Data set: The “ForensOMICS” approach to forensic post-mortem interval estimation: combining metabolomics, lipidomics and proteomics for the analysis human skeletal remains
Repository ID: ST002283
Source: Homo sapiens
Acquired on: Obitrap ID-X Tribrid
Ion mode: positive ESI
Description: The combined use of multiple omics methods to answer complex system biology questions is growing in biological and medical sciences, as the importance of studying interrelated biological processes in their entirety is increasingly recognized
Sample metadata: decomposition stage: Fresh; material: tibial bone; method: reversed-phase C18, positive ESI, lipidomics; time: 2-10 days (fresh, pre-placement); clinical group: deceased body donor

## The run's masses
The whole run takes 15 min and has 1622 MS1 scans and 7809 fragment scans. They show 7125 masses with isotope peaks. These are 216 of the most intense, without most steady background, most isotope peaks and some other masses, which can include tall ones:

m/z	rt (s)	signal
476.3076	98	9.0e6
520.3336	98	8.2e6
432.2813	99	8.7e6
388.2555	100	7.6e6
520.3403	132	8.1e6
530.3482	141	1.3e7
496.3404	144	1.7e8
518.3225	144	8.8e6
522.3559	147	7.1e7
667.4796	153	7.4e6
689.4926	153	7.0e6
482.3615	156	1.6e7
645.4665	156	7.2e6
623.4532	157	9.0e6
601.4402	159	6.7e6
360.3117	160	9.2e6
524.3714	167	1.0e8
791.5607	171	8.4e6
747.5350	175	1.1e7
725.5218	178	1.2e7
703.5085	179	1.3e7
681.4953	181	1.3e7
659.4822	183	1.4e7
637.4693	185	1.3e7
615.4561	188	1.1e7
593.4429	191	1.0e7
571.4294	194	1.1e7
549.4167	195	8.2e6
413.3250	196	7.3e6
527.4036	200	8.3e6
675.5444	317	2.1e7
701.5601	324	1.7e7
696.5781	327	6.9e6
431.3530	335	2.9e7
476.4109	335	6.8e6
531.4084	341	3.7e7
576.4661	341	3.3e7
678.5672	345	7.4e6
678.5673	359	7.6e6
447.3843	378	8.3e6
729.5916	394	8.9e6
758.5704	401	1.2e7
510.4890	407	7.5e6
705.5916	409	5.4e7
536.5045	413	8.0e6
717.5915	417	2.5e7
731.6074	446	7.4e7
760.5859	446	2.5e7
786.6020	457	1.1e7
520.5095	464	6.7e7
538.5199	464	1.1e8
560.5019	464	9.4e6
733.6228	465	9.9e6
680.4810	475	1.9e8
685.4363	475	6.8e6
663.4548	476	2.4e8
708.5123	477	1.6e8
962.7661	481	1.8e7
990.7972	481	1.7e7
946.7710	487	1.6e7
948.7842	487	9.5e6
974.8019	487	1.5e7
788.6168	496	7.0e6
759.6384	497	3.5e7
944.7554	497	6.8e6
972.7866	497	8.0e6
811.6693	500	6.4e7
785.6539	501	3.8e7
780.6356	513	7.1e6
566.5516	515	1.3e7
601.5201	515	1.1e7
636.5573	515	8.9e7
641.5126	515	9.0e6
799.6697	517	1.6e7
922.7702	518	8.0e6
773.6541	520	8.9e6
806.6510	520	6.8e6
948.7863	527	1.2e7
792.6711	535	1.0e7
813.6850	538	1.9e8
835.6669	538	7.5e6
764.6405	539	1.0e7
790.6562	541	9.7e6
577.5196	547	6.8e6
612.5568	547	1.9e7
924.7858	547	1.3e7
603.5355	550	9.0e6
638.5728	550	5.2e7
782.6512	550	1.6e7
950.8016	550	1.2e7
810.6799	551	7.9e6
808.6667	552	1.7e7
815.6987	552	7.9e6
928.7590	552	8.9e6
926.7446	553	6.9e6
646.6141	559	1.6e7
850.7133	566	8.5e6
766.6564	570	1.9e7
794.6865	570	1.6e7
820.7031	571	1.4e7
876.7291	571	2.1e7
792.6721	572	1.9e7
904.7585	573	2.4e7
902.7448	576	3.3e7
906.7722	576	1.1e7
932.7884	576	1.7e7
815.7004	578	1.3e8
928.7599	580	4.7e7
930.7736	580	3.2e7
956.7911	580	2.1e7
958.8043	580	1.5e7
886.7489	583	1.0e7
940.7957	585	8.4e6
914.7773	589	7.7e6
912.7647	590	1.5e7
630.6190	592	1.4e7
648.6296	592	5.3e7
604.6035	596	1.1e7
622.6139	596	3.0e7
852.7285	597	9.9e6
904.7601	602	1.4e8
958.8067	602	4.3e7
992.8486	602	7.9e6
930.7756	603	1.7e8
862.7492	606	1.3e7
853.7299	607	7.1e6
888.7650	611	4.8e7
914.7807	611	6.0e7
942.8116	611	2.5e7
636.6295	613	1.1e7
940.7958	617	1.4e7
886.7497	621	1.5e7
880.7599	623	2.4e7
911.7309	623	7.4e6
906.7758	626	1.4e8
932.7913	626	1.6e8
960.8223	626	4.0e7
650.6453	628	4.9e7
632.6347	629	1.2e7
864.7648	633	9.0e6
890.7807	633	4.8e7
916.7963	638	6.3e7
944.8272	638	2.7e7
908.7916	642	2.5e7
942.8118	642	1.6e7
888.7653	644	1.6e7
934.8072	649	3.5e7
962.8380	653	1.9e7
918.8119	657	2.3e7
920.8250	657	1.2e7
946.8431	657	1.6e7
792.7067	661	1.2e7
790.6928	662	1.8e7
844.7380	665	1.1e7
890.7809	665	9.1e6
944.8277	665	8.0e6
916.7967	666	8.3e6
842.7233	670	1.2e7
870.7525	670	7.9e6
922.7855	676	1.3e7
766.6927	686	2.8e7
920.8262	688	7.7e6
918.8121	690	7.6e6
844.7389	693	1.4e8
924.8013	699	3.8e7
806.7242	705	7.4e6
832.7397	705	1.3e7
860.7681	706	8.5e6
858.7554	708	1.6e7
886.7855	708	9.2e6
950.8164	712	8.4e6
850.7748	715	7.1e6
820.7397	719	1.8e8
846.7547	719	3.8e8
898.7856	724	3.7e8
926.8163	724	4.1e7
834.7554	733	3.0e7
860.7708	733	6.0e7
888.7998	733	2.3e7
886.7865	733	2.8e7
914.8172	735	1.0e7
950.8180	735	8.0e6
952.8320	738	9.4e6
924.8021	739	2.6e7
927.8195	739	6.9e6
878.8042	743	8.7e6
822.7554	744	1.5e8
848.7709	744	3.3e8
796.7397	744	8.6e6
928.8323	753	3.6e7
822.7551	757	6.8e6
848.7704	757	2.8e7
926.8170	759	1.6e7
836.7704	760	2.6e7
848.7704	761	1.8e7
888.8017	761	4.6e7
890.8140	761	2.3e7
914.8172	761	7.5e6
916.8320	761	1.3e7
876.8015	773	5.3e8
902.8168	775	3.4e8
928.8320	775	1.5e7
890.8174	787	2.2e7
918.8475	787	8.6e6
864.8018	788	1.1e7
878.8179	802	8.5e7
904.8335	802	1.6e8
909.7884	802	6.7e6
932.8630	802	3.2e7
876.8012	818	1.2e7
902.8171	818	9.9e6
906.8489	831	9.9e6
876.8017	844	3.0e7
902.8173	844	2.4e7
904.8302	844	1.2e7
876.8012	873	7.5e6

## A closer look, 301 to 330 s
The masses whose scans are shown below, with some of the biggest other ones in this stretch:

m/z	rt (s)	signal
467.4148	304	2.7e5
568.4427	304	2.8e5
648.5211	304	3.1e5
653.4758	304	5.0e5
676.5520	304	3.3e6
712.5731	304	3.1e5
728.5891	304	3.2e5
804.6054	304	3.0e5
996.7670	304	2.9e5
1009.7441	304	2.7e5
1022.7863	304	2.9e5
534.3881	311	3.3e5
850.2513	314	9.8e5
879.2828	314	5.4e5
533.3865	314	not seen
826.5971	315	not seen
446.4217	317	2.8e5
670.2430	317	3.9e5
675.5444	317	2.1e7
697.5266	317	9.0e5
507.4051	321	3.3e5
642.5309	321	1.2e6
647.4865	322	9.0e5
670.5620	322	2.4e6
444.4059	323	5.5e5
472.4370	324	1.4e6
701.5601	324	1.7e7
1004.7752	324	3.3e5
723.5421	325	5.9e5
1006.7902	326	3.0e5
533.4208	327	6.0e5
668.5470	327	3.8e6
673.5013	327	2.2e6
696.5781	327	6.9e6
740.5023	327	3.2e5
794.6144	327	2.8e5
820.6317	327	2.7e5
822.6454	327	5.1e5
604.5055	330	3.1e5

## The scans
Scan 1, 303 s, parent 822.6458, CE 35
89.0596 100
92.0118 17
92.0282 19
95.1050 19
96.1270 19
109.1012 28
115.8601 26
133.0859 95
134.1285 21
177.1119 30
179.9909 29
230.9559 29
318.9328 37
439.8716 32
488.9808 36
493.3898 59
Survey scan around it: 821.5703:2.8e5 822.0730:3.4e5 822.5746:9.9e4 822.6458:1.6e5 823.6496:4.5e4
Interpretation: Low-mass fragments fit 134.1285 C5H16N3O+, 133.0859 C6H13O3+, 109.1012 C8H13+, 89.0596 C4H9O2+. Commonly read as 133.0859 (polyethylene glycol unit), 89.0596 (polyethylene glycol unit), though other structures fit. No confident formula. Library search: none. The spectrum may be mixed.

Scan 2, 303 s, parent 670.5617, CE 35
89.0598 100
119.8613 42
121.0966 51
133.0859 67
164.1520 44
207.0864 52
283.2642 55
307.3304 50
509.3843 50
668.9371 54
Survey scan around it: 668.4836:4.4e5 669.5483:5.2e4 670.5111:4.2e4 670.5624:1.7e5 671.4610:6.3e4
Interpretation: Ion formula probably C39H76NO7+. Much of the strong signal is not assigned to this ion.

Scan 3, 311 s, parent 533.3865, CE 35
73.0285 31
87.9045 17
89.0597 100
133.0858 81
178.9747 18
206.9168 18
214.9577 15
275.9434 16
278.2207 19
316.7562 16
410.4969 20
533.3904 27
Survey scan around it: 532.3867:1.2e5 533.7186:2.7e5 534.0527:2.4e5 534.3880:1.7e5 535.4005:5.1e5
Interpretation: Low-mass fragments fit 133.0858 C6H13O3+, 89.0597 C4H9O2+, 73.0285 C3H5O2+. Commonly read as 133.0858 (polyethylene glycol unit), 89.0597 (polyethylene glycol unit), though other structures fit. No confident formula. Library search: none.

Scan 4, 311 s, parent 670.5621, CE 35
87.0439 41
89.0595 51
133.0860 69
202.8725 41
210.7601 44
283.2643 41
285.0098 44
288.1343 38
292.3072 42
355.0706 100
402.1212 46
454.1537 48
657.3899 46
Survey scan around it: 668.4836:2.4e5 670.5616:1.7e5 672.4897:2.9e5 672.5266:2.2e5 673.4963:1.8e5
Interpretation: Ion formula probably C39H76NO7+.

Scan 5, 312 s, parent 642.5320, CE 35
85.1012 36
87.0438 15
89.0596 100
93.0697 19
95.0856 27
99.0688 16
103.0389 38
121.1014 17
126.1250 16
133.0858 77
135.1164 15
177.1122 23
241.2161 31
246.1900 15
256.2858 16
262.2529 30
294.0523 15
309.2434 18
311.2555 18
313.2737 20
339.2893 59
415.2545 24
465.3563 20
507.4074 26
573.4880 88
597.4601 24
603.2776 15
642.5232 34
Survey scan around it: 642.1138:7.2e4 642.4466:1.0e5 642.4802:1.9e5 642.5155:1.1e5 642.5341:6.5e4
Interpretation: Low-mass fragments fit 133.0858 C6H13O3+, 103.0389 C4H7O3+, 95.0856 C7H11+, 89.0596 C4H9O2+, 85.1012 C6H13+. Commonly read as 133.0858 (polyethylene glycol unit), 89.0596 (polyethylene glycol unit), though other structures fit. No confident formula. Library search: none. The spectrum may be mixed.

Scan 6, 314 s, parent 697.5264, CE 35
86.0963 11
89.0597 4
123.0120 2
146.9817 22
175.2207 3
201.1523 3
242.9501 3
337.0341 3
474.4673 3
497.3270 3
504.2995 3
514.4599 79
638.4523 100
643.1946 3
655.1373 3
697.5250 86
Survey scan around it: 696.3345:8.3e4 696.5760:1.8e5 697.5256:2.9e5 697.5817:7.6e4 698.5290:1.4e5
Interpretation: [M+Na]+ of SM 32:1;O2, C37H75N2O6P.

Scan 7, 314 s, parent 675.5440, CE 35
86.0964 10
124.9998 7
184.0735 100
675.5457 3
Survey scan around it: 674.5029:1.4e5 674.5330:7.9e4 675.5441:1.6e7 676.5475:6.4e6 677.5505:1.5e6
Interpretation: Appears at about the same time as scan 6, and the two masses fit one molecule, C37H75N2O6P, as [M+Na]+ there and [M+H]+ here. The ion is then C37H76N2O6P+.

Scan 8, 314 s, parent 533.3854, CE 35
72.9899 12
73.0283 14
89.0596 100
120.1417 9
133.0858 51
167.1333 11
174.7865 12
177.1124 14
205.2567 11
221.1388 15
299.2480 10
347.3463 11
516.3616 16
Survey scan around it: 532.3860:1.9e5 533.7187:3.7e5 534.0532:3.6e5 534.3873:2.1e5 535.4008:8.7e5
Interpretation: Low-mass fragments fit 133.0858 C6H13O3+, 89.0596 C4H9O2+, 73.0283 C3H5O2+. Commonly read as 133.0858 (polyethylene glycol unit), 89.0596 (polyethylene glycol unit), though other structures fit. No confident formula. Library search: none.

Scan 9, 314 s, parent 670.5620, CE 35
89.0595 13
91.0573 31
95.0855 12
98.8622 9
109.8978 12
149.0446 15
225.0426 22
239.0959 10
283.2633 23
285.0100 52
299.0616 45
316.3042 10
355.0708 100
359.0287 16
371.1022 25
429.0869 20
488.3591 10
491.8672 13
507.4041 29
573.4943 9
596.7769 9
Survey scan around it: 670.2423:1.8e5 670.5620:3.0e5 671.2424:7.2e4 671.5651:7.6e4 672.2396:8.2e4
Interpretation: Reads as siloxane background ion.

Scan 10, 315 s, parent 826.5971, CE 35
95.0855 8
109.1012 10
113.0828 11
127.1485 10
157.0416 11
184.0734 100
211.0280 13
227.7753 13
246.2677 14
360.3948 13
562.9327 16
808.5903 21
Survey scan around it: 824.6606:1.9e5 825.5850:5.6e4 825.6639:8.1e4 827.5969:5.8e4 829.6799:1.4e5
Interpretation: Ion C46H85NO9P+, likely [M+H]+ of C46H84NO9P; structure open. Likely class: Glycerophospholipids.

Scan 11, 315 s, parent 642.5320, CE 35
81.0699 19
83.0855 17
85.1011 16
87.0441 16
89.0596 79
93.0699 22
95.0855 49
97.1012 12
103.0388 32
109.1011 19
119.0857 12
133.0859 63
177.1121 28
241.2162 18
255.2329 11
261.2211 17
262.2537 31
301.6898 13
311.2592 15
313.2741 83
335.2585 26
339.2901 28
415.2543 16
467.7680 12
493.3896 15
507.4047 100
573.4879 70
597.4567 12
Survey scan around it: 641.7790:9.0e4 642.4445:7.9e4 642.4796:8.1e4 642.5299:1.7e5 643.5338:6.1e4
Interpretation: Ion formula probably C37H72NO7+. This scan alone may not settle the call. The spectrum may be mixed.

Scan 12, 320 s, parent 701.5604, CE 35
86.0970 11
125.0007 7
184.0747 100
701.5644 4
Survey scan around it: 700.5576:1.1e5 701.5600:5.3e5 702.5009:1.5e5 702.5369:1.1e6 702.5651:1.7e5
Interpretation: [M+H]+ of SM 34:2;O2, C39H77N2O6P.

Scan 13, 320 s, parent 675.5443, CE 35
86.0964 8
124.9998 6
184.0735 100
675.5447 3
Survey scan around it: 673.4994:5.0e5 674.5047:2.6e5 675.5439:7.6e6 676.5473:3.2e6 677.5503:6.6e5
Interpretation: Appears at about the same time as scan 6, and the two masses fit one molecule, C37H75N2O6P, as [M+Na]+ there and [M+H]+ here. That would make the ion C37H76N2O6P+.

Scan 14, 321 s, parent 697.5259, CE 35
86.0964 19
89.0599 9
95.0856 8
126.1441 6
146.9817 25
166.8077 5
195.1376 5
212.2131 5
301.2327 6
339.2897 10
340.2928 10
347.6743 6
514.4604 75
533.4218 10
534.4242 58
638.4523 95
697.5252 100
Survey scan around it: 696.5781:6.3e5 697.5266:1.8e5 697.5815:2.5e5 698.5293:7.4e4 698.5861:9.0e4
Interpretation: [M+Na]+ of SM 32:1;O2, C37H75N2O6P.

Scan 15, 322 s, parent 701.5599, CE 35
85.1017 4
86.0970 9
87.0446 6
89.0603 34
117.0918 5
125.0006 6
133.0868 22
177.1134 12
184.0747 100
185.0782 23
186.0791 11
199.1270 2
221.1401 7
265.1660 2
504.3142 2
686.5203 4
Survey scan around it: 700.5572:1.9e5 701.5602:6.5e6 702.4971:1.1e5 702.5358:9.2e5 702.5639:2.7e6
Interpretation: [M+H]+ of SM 34:2;O2, C39H77N2O6P.

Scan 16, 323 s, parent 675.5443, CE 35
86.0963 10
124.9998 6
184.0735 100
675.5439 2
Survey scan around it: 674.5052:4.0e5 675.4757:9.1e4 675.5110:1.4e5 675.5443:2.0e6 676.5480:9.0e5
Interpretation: Comes out with scan 6, and together they fit one molecule, C37H75N2O6P, as [M+Na]+ there and [M+H]+ here. SM 32:1;O2, C37H75N2O6P, [M+H]+; sphingomyelin by its class-specific fragments.

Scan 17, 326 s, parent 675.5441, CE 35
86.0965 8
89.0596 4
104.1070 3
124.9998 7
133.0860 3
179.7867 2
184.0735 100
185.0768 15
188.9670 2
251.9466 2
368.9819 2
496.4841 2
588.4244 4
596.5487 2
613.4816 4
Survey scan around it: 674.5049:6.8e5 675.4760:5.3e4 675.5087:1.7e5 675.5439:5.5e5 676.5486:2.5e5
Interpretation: This mass peaks at the same time as that of scan 6, and together they fit one molecule, C37H75N2O6P, as [M+Na]+ there and [M+H]+ here. Fragments are those of a sphingomyelin. Mass fits SM 32:1;O2, C37H75N2O6P, as [M+H]+.

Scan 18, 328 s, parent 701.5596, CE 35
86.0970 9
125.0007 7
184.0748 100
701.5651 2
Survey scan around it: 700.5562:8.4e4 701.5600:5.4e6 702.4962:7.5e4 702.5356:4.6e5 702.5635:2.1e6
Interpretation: [M+H]+ of SM 34:2;O2, C39H77N2O6P.

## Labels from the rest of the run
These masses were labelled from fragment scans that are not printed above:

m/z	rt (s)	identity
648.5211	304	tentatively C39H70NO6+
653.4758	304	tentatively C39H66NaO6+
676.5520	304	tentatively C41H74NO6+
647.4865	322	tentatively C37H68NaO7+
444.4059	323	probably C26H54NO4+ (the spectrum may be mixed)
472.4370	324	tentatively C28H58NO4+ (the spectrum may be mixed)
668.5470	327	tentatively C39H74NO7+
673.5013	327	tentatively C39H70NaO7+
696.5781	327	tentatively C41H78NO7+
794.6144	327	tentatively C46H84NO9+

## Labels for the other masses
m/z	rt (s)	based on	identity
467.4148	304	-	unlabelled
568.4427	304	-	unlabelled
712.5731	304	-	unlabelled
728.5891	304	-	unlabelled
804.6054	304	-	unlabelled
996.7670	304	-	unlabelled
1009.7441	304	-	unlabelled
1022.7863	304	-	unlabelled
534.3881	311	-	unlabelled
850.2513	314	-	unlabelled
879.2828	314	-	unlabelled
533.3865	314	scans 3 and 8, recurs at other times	unlabelled (perhaps background, or a peak's tail)
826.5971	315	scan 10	probably C46H84NO9P [M+H]+ (not in the survey scan, so doubtful)
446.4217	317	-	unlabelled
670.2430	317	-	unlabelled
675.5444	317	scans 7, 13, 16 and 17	SM 32:1;O2, C37H75N2O6P [M+H]+
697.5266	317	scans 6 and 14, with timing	probably [M+Na]+ of the molecule that gives 675.5444 (SM 32:1;O2)
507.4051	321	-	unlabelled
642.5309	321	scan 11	tentatively C37H72NO7+ (the spectrum may be mixed)
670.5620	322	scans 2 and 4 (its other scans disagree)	tentatively C39H76NO7+ (the spectrum may be mixed)
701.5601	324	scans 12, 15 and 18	SM 34:2;O2, C39H77N2O6P [M+H]+
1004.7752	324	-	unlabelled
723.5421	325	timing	probably [M+Na]+ of the molecule that gives 701.5601 (SM 34:2;O2)
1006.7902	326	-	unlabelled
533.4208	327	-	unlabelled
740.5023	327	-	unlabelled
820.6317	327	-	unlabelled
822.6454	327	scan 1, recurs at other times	unlabelled (perhaps background, or a peak's tail)
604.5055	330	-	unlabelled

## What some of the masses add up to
- At 317 s, 2 masses probably come from one molecule, SM 32:1;O2 (C37H75N2O6P): 675.5444 [M+H]+ and 697.5266 [M+Na]+.
- At 324 s, 2 masses probably come from one molecule, SM 34:2;O2 (C39H77N2O6P): 701.5601 [M+H]+ and 723.5421 [M+Na]+.